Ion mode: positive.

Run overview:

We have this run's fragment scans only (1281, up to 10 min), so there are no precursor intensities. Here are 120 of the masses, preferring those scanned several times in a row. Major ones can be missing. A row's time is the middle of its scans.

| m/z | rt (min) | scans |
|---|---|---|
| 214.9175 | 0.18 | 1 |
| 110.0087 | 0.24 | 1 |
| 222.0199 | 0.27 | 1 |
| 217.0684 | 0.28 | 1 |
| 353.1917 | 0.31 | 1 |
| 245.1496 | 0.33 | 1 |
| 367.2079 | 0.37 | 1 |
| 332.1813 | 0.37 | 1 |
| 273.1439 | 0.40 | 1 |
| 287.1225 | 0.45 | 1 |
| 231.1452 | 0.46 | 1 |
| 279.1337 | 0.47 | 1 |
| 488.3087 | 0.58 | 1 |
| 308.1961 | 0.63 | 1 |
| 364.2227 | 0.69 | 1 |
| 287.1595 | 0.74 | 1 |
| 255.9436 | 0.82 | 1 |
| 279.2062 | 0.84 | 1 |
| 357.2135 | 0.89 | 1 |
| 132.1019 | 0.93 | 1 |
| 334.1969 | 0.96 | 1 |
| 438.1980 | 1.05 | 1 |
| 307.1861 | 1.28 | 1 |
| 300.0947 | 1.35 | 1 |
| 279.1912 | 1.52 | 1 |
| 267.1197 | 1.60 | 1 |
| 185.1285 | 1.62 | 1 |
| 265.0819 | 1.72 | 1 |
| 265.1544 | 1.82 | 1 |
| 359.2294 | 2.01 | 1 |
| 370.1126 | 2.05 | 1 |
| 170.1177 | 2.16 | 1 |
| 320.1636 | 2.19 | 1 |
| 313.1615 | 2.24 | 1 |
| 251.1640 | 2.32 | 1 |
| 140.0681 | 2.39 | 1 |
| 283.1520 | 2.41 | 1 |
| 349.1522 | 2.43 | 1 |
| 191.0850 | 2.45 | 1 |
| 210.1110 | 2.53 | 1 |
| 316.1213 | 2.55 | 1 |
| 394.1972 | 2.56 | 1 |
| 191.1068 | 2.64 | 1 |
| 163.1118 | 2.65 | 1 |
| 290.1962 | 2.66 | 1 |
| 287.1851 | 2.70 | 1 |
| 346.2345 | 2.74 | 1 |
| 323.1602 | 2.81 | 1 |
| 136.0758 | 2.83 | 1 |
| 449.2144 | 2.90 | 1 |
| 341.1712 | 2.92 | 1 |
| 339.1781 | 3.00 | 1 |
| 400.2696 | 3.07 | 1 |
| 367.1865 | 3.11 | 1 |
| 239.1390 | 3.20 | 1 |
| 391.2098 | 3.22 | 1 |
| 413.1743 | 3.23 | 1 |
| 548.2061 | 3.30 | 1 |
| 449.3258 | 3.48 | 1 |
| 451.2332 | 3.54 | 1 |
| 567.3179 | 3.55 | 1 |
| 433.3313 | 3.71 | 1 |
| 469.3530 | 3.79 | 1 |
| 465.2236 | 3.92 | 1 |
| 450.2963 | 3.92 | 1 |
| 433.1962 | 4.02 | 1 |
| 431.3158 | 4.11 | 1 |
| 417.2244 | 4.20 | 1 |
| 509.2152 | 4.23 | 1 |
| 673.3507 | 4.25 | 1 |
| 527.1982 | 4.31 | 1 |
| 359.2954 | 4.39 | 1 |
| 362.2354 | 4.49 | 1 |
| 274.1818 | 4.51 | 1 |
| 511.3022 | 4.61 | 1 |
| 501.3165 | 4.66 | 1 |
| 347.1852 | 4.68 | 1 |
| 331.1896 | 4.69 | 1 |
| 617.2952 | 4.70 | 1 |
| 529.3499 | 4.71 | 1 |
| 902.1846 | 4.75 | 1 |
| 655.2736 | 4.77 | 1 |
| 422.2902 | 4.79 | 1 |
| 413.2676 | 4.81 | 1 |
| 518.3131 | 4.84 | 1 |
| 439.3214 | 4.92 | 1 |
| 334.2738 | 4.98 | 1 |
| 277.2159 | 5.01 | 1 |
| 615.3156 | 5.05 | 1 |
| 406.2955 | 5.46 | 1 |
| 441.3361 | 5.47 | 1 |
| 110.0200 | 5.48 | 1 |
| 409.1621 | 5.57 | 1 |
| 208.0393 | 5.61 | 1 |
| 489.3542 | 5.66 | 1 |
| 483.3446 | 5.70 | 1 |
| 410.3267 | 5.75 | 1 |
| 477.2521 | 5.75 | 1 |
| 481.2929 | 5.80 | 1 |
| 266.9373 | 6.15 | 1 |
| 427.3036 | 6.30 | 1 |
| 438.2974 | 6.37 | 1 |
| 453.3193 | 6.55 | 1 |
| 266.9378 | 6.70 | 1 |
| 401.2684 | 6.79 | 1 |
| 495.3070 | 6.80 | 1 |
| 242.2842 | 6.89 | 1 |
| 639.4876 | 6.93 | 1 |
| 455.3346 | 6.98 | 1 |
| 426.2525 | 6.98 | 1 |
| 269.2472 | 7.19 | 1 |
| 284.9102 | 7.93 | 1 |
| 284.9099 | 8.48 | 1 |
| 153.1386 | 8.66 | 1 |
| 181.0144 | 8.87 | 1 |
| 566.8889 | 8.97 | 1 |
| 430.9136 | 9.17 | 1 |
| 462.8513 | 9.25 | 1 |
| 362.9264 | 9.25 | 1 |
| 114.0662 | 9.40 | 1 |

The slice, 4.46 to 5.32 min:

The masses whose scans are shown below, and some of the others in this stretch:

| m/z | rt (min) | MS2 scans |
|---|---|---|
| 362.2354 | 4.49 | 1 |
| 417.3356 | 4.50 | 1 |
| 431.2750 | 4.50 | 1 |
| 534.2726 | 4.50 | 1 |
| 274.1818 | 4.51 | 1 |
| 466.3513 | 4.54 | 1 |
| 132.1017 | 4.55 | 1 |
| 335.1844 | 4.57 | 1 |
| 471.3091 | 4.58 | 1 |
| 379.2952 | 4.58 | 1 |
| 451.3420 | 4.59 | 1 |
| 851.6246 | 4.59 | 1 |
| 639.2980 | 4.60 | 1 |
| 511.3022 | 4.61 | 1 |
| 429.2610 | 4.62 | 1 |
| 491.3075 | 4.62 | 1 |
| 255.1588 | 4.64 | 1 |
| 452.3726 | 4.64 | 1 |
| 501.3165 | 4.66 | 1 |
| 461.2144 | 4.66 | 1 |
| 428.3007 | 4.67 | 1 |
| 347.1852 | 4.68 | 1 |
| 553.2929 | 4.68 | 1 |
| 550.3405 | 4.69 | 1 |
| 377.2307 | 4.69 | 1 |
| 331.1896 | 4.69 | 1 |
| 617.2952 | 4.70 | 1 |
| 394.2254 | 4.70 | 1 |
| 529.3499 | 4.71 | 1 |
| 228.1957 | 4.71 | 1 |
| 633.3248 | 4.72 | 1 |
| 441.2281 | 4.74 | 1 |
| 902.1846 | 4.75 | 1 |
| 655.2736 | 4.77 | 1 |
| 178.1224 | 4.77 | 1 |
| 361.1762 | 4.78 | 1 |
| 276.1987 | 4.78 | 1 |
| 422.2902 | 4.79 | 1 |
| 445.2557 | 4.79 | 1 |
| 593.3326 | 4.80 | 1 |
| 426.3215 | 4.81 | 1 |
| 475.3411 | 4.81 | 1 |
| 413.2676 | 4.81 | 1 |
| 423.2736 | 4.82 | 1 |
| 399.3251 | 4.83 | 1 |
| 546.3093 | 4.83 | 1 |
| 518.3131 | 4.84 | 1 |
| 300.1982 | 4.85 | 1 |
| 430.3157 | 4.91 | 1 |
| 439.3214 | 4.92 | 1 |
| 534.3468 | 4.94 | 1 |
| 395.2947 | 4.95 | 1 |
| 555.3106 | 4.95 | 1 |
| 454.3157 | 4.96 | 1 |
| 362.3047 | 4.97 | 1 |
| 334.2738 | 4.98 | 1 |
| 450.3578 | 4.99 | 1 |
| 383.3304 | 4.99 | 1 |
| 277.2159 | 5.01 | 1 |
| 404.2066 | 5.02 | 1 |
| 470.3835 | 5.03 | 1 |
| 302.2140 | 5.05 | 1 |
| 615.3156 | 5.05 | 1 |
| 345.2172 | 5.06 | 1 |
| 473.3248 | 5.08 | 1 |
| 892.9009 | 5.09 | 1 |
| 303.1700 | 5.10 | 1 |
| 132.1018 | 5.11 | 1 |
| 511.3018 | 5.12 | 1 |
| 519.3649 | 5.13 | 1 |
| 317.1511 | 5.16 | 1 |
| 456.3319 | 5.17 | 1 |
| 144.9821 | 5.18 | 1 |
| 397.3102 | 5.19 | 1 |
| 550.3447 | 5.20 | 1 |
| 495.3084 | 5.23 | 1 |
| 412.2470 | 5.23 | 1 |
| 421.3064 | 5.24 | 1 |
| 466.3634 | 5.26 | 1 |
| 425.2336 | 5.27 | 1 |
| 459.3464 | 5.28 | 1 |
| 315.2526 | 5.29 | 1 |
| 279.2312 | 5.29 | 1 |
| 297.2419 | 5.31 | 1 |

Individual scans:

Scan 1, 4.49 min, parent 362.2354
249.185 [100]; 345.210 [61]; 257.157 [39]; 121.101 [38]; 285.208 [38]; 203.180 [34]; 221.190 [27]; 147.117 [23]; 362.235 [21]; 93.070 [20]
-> Ion formula probably C18H36NO4S+.

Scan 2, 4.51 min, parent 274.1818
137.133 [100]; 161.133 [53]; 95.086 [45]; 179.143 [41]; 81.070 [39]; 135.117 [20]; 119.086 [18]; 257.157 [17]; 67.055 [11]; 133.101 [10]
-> Small ions: 161.133 C12H17+, 137.133 C10H17+, 135.117 C10H15+, 95.086 C7H11+, 81.070 C6H9+.

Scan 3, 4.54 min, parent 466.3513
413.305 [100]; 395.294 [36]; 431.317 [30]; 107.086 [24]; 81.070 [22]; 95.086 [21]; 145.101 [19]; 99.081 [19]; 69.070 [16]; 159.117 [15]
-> Level 3: related to the [M+NH4]+ ion of trihydroxycholestanoic acid, CC(CCCC(C)C1CCC2C3C(O)CC4CC(O)CCC4(C)C3CC(O)C12C)C(=O)O, with -H2 (-2.0157 Da). Formula C27H44O5, [M+NH4]+. Treat the relationship as a lead only.

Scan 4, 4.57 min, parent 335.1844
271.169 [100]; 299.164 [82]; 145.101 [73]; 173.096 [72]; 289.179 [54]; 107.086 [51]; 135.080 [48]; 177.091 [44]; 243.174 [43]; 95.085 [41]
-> Ion formula probably C19H27O5+.

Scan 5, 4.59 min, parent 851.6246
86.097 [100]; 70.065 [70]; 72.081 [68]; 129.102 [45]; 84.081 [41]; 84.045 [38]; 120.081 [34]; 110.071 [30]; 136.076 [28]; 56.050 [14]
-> Tentatively the lipid PC 40:6 (C48H84NO8P, [M+NH4]+). Another ion of the same compound would help confirm this.

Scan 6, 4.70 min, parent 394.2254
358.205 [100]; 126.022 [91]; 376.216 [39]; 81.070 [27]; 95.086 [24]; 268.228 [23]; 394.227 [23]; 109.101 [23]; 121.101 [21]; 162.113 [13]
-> Assigned product ions: 376.216 C18H34NO5S+, 358.205 C18H32NO4S+, 126.022 C2H8NO3S+, 81.070 C6H9+. Likely formula C18H35NO6S ([M+H]+, ion C18H36NO6S+).
Structure candidates for C18H35NO6S [M+H]+, most likely first:
- O=C(O)CCCCCCCCCCCCCCC(=O)NCCS(=O)(=O)O (in silico) 0.19
- other 0.81

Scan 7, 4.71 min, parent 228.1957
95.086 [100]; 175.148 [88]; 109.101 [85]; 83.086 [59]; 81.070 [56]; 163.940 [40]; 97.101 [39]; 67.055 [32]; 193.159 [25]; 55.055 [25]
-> Ion formula C13H26NO2+; adduct and structure open.

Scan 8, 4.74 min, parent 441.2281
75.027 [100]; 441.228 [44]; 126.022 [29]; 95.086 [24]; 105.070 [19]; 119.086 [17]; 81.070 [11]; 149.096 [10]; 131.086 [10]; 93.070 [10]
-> Ion formula probably C26H33O6+. The call may need more than this one scan.

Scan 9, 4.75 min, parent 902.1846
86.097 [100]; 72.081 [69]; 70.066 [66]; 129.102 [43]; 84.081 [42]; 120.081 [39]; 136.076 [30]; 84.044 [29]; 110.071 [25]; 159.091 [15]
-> Small ions: 129.102 C6H13N2O+, 86.097 C5H12N+, 84.081 C5H10N+, 72.081 C4H10N+, 70.066 C4H8N+. Possible markers: 86.097 (leucine or isoleucine immonium), 84.081 (lysine or pipecolate immonium), 70.066 (proline immonium).

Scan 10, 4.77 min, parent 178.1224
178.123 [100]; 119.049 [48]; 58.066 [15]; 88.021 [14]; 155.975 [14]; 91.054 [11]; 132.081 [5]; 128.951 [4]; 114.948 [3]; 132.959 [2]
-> Ion formula C11H16NO+; adduct and structure open.
Structure candidates for C11H16NO [M]+, most likely first:
- trimethyl(phenacyl)azanium, C[N+](C)(C)CC(=O)c1ccccc1 0.23
- (3-formylphenyl)methyl-trimethylazanium, C[N+](C)(C)Cc1cccc(C=O)c1 0.18
- (2-formylphenyl)methyl-trimethylazanium, C[N+](C)(C)Cc1ccccc1C=O 0.17
- (4-formylphenyl)methyl-trimethylazanium, C[N+](C)(C)Cc1ccc(C=O)cc1 0.04
- other 0.38

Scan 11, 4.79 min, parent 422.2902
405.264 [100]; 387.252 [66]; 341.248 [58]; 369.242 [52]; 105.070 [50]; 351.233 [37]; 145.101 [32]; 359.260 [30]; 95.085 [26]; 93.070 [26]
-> Level 3: related to the [M+NH4]+ ion of 12-Ketolithocholic acid, CC(CCC(=O)O)C1CCC2C3CCC4CC(O)CCC4(C)C3CC(=O)C12C, with +O -H2 (+13.9793 Da). Formula C24H36O5, [M+NH4]+. Treat the relationship as a lead only.

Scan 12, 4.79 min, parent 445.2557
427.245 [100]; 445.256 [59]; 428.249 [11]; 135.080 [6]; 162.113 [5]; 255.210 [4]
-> Likely formula C24H38O6 ([M+Na]+, ion C24H38NaO6+).

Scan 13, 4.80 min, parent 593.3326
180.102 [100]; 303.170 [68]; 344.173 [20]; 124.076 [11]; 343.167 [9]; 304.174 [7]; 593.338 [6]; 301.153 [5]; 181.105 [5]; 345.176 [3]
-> Likely formula C33H44N4O6 ([M+H]+, ion C33H45N4O6+). Class: Tetrapyrroles and derivatives.
Structure candidates for C33H44N4O6 [M+H]+, most likely first:
- Urobilinogen, CCC1=C(C)C(Cc2[nH]c(Cc3[nH]c(CC4NC(=O)C(C)=C4CC)c(C)c3CCC(=O)O)c(CCC(=O)O)c2C)NC1=O 0.47
- CCC1=C(C)C(Cc2[nH]c(Cc3[nH]c(CC4NC(=O)C(CC)=C4C)c(C)c3CCC(=O)O)c(CCC(=O)O)c2C)NC1=O 0.14
- other 0.39

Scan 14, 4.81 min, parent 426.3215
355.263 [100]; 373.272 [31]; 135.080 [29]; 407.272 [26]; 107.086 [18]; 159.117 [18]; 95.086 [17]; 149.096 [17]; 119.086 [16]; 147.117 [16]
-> Likely formula C24H40O5 ([M+NH4]+, ion C24H44NO5+).
Structure candidates for C24H40O5 [M+NH4]+, most likely first:
- CC(CCC(=O)O)C1CCC2C3C(O)CC4CC(O)CCC4(C)C3C(O)CC12C 0.07
- CC(CCC(=O)O)C1CCC2C3C(CCC12C)C1(C)CCC(O)CC1CC3(O)O 0.05
- CC(CCC(=O)O)C1CC(O)C2C3CCC4CC(O)CCC4(C)C3C(O)CC12C 0.03
- other 0.85

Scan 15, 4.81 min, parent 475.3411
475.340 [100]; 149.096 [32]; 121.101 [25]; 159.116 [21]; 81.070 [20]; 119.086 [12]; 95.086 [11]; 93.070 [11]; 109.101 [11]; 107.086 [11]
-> Peaks explained: 159.116 C12H15+, 149.096 C10H13O+, 121.101 C9H13+, 119.086 C9H11+, 95.086 C7H11+, 81.070 C6H9+. Ion formula probably C29H47O5+.

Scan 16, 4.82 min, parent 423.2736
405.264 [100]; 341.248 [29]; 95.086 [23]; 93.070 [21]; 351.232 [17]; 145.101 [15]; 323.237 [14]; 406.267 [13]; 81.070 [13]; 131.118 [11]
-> Comes out with scan 12, and together they fit one molecule, C24H38O6, as [M+Na]+ there and [M+H]+ here. The ion is then C24H39O6+.

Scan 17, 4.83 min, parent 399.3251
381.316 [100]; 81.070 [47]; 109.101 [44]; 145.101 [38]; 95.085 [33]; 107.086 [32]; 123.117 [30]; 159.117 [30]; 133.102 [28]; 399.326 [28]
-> Fragments: 381.316 C27H41O+, 81.070 C6H9+. Ion formula C27H43O2+; adduct and structure open.

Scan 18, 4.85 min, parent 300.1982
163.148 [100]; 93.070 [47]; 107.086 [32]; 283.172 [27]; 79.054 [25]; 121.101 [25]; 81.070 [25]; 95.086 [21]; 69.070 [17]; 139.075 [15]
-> Ion formula C16H30NO2S+; adduct and structure open.

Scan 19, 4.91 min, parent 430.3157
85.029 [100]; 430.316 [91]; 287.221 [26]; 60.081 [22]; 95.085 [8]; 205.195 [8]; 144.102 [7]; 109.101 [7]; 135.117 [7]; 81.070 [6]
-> Assigned ions: 287.221 C16H31O4+, 205.195 C15H25+, 144.102 C7H14NO2+, 95.085 C7H11+, 85.029 C4H5O2+, 60.081 C3H10N+. Lipid: CAR 16:1;O2 (C23H43NO6, [M+H]+).

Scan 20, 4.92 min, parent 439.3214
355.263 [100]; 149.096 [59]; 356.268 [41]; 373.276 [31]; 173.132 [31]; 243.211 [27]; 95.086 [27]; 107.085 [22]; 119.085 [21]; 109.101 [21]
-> Assigned ions: 355.263 C24H35O2+, 243.211 C18H27+, 173.132 C13H17+, 149.096 C10H13O+. Ion formula C29H43O3+; adduct and structure open.

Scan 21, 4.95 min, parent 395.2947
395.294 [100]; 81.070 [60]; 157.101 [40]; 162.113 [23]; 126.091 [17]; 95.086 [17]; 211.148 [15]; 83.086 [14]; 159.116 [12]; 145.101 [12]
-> Ion formula C27H39O2+; adduct and structure open.

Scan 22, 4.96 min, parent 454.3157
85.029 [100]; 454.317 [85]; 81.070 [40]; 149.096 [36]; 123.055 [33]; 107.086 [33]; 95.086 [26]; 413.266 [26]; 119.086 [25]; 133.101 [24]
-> Peaks explained: 149.096 C10H13O+, 85.029 C4H5O2+, 81.070 C6H9+. acylcarnitine; CAR 18:3;O2; C25H43NO6; [M+H]+. Only the carbons, unsaturation and extra oxygens of the chain are known.

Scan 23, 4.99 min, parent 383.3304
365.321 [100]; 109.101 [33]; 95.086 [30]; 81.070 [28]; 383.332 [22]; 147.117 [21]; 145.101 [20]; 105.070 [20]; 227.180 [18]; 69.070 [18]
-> Ion formula C27H43O+; adduct and structure open.

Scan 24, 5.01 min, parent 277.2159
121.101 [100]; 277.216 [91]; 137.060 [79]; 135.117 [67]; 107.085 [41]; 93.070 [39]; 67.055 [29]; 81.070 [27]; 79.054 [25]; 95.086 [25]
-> Ion formula C18H29O2+; adduct and structure open.

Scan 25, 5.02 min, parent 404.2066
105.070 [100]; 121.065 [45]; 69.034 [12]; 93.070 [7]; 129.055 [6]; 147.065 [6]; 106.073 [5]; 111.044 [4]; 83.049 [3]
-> Assigned product ions: 121.065 C8H9O+, 105.070 C8H9+, 69.034 C4H5O+. Likely formula C22H26O6 ([M+NH4]+, ion C22H30NO6+).
Structure candidates for C22H26O6 [M+NH4]+, most likely first:
- Cc1ccc(C2OC3COC(c4ccc(C)cc4)OC3C(C(O)CO)O2)cc1 0.47
- Cc1ccc(C2OCC(C(O)C(O)C3COC(c4ccc(C)cc4)O3)O2)cc1 0.09
- Cc1ccccc1C1OC2COC(c3ccccc3C)OC2C(C(O)CO)O1 0.04
- Cc1ccc(C2OCC(C3OC(c4ccc(C)cc4)OC3C(O)CO)O2)cc1 0.03
- other 0.37

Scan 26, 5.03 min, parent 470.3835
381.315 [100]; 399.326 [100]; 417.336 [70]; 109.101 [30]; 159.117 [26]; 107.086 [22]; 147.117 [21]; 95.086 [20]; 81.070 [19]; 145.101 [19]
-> Likely formula C27H48O5 ([M+NH4]+, ion C27H52NO5+). Class: Steroids and steroid derivatives.
Structure candidates for C27H48O5 [M+NH4]+, most likely first:
- 5beta-Bufol, CC(CCCC(C)(O)CO)C1CCC2C3C(O)CC4CC(O)CCC4(C)C3CC(O)C12C 0.14
- 5b-Cholestane-3a,7a,12a,24,25-pentol, CC(CCC(O)C(C)(C)O)C1CCC2C3C(O)CC4CC(O)CCC4(C)C3CC(O)C12C 0.08
- 5b-Cholestane-3a,7a,12a,23R,25-pentol, CC(CC(O)CC(C)(C)O)C1CCC2C3C(O)CC4CC(O)CCC4(C)C3CC(O)C12C 0.05
- 5beta-cholestane-3alpha,7alpha,12alpha,24,26-pentol, CC(CO)C(O)CCC(C)C1CCC2C3C(O)CC4CC(O)CCC4(C)C3CC(O)C12C 0.04
- other 0.69

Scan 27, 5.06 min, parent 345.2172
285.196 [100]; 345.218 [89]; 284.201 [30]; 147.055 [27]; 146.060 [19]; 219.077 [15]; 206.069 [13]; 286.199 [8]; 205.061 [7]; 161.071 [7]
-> Assigned product ions: 285.196 C18H25N2O+, 284.201 C19H26NO+, 219.077 C11H11N2O3+, 205.061 C10H9N2O3+, 147.055 C8H7N2O+, 146.060 C9H8NO+. Likely formula C20H28N2O3 ([M+H]+, ion C20H29N2O3+).

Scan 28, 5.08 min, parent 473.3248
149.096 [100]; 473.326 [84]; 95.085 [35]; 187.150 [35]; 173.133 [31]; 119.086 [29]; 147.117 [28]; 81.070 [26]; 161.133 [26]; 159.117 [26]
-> Likely formula C29H44O5 ([M+H]+, ion C29H45O5+).

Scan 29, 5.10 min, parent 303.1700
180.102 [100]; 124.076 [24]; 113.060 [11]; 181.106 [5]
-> Formula C17H22N2O3 ([M+H]+), rings plus double bonds: 8. No structure assigned.

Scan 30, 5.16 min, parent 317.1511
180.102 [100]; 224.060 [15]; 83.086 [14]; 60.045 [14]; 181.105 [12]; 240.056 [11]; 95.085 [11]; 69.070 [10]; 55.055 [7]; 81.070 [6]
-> Small ions: 95.085 C7H11+, 83.086 C6H11+, 69.070 C5H9+, 60.045 C2H6NO+, 55.055 C4H7+.

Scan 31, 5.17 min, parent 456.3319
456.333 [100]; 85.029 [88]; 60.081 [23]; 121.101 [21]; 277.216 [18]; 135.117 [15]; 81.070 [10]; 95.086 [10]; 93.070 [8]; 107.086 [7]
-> Assigned ions: 277.216 C18H29O2+, 121.101 C9H13+, 85.029 C4H5O2+, 60.081 C3H10N+. Level 3: CAR 18:2;O2 | C25H45NO6 | [M+H]+.

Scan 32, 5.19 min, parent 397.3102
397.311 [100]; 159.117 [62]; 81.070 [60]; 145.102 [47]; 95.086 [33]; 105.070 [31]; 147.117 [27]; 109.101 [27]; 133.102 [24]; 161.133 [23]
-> Ion formula C27H41O2+; adduct and structure open. Class: Steroids and steroid derivatives.
Structure candidates, most likely first:
- 3beta,7alpha-Dihydroxy-5-cholestenoate, CC(CCCC(C)C1CCC2C3C(O)C=C4CC(O)CCC4(C)C3CCC12C)C(=O)O as [M+H-2H2O]+ 0.22
- CC(CCCC(C)C1CCC2C3C=CC4=CC(O)CCC4(C)C3CCC12C)C(=O)O as [M+H-H2O]+ 0.04
- 3beta,4beta-dihydroxycholest-5-en-26-oate, CC(CCCC(C)C1CCC2C3CC=C4C(O)C(O)CCC4(C)C3CCC12C)C(=O)O as [M+H-2H2O]+ 0.04
- other 0.70

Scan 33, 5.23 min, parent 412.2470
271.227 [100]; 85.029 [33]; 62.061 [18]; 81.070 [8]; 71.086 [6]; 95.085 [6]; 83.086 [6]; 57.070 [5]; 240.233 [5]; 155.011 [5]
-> Assigned product ions: 271.227 C16H31O3+, 95.085 C7H11+, 85.029 C4H5O2+, 81.070 C6H9+, 71.086 C5H11+, 62.061 C2H8NO+. lysophosphatidylethanolamine; LPE 13:0; C18H38NO7P; [M+H]+. Branching and the place of the chain on the backbone are not determined.

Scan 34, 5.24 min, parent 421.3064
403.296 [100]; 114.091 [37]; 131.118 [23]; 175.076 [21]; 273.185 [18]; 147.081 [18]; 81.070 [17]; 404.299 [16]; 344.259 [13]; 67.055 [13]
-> Likely formula C24H40N2O4 ([M+H]+, ion C24H41N2O4+).

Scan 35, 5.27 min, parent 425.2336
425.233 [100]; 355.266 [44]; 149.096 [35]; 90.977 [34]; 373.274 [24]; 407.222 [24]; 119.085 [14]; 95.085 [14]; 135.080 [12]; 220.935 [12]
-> Small ions: 149.096 C10H13O+, 119.085 C9H11+, 95.085 C7H11+.

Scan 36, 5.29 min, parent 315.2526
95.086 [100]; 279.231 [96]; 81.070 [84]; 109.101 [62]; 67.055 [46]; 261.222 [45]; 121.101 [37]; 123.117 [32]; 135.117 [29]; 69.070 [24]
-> Fragment formulas: 279.231 C18H31O2+, 109.101 C8H13+, 95.086 C7H11+, 81.070 C6H9+. Likely formula C18H34O4 ([M+H]+, ion C18H35O4+).
Structure candidates for C18H34O4 [M+H]+, most likely first:
- 18-hydroxy-(9,10)-epoxy-octadecanoate, O=C(O)CCCCCCCC1OC1CCCCCCCCO 0.10
- other 0.90

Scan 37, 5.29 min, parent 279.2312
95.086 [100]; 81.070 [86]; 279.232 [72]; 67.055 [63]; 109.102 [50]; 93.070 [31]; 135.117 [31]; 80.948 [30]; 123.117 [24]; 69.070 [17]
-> Elutes with scan 36, and together they fit one molecule, C18H34O4, as [M+H]+ there and [M+H-2H2O]+ here. So this ion is probably C18H31O2+.

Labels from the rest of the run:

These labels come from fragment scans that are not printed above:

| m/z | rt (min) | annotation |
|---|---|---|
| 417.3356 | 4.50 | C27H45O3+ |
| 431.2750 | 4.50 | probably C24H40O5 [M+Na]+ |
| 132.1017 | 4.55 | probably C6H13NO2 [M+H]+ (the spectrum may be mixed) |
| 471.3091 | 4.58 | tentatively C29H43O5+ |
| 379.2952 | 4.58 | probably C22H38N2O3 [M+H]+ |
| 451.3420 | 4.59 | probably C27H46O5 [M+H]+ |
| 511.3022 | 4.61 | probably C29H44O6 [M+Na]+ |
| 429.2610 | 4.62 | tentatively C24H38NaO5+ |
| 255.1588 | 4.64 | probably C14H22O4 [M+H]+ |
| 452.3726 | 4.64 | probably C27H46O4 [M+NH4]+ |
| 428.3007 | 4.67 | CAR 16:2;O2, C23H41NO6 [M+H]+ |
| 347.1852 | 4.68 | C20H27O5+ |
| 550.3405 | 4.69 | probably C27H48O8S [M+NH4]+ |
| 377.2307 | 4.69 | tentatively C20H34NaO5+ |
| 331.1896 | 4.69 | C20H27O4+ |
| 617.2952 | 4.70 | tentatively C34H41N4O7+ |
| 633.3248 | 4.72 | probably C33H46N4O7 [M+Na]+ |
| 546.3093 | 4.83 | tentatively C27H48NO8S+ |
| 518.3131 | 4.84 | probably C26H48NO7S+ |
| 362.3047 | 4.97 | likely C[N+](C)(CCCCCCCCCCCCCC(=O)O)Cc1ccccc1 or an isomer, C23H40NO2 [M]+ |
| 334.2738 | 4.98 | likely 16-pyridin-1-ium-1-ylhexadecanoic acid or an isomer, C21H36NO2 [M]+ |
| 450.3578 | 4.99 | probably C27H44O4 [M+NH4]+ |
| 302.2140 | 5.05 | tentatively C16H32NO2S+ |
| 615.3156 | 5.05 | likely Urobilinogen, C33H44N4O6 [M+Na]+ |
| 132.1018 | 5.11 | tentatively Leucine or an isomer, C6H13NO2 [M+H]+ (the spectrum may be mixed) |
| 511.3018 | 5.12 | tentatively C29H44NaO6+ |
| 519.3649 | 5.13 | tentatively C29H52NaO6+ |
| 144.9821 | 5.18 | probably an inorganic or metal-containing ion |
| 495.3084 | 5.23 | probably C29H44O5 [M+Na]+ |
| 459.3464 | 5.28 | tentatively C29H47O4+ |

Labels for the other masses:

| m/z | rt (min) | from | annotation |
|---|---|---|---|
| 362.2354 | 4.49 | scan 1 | tentatively C18H36NO4S+ |
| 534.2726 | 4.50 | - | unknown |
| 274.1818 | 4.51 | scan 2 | unknown |
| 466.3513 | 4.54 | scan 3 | probably C27H44O5 [M+NH4]+ |
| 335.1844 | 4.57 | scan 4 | tentatively C19H27O5+ |
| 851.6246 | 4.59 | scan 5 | tentatively PC 40:6, C48H84NO8P [M+NH4]+ |
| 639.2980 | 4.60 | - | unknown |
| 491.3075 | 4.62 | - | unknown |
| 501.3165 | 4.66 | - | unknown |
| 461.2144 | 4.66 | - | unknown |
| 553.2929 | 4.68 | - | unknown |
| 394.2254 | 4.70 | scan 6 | probably C18H35NO6S [M+H]+ |
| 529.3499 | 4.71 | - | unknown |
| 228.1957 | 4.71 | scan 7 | C13H26NO2+ |
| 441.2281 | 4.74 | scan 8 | tentatively C26H33O6+ |
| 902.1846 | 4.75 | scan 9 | unknown |
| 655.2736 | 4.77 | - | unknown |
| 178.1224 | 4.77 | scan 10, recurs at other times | C11H16NO+ (perhaps background, or a peak's tail) |
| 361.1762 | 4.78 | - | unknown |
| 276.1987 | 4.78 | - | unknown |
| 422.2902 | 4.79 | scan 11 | probably C24H36O5 [M+NH4]+ |
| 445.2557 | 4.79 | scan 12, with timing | probably [M+Na]+ of the molecule that gives 423.2736 (C24H38O6) |
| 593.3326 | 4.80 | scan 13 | probably C33H44N4O6 [M+H]+ |
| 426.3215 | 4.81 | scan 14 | probably C24H40O5 [M+NH4]+ |
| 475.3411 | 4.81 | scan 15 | tentatively C29H47O5+ |
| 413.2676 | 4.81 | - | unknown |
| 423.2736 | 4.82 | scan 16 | probably C24H38O6 [M+H]+ |
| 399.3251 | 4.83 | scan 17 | C27H43O2+ |
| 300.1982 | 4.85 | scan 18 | C16H30NO2S+ |
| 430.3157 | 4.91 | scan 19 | CAR 16:1;O2, C23H43NO6 [M+H]+ |
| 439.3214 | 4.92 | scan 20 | C29H43O3+ |
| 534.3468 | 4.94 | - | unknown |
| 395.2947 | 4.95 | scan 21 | C27H39O2+ |
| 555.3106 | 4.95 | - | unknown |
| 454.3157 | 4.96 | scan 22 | CAR 18:3;O2, C25H43NO6 [M+H]+ |
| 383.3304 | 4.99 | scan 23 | C27H43O+ |
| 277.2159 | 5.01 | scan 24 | C18H29O2+ |
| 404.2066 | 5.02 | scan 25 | probably C22H26O6 [M+NH4]+ |
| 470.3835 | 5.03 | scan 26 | probably C27H48O5 [M+NH4]+ |
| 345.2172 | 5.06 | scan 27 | probably C20H28N2O3 [M+H]+ |
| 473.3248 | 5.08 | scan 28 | probably C29H44O5 [M+H]+ |
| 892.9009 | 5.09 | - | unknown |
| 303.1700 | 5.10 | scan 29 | probably C17H22N2O3 [M+H]+ |
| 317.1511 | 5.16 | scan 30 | unknown |
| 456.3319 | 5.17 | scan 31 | CAR 18:2;O2, C25H45NO6 [M+H]+ |
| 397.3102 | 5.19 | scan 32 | C27H41O2+ |
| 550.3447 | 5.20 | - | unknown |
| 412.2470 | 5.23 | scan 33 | LPE 13:0, C18H38NO7P [M+H]+ |
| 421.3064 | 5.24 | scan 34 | probably C24H40N2O4 [M+H]+ |
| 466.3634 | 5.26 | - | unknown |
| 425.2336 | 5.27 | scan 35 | unknown |
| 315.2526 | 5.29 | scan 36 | probably C18H34O4 [M+H]+ |
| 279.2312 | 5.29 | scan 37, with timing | probably [M+H-2H2O]+ of the molecule that gives 315.2526 (C18H34O4) |
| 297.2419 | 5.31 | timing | probably [M+H-H2O]+ of the molecule that gives 315.2526 (C18H34O4) |

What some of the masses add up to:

- At 4.82 min, 2 masses probably come from one molecule, C24H38O6: 423.2736 [M+H]+ and 445.2557 [M+Na]+.
- At 5.29 min, 3 masses probably come from one molecule, C18H34O4: 315.2526 [M+H]+, 297.2419 [M+H-H2O]+ and 279.2312 [M+H-2H2O]+.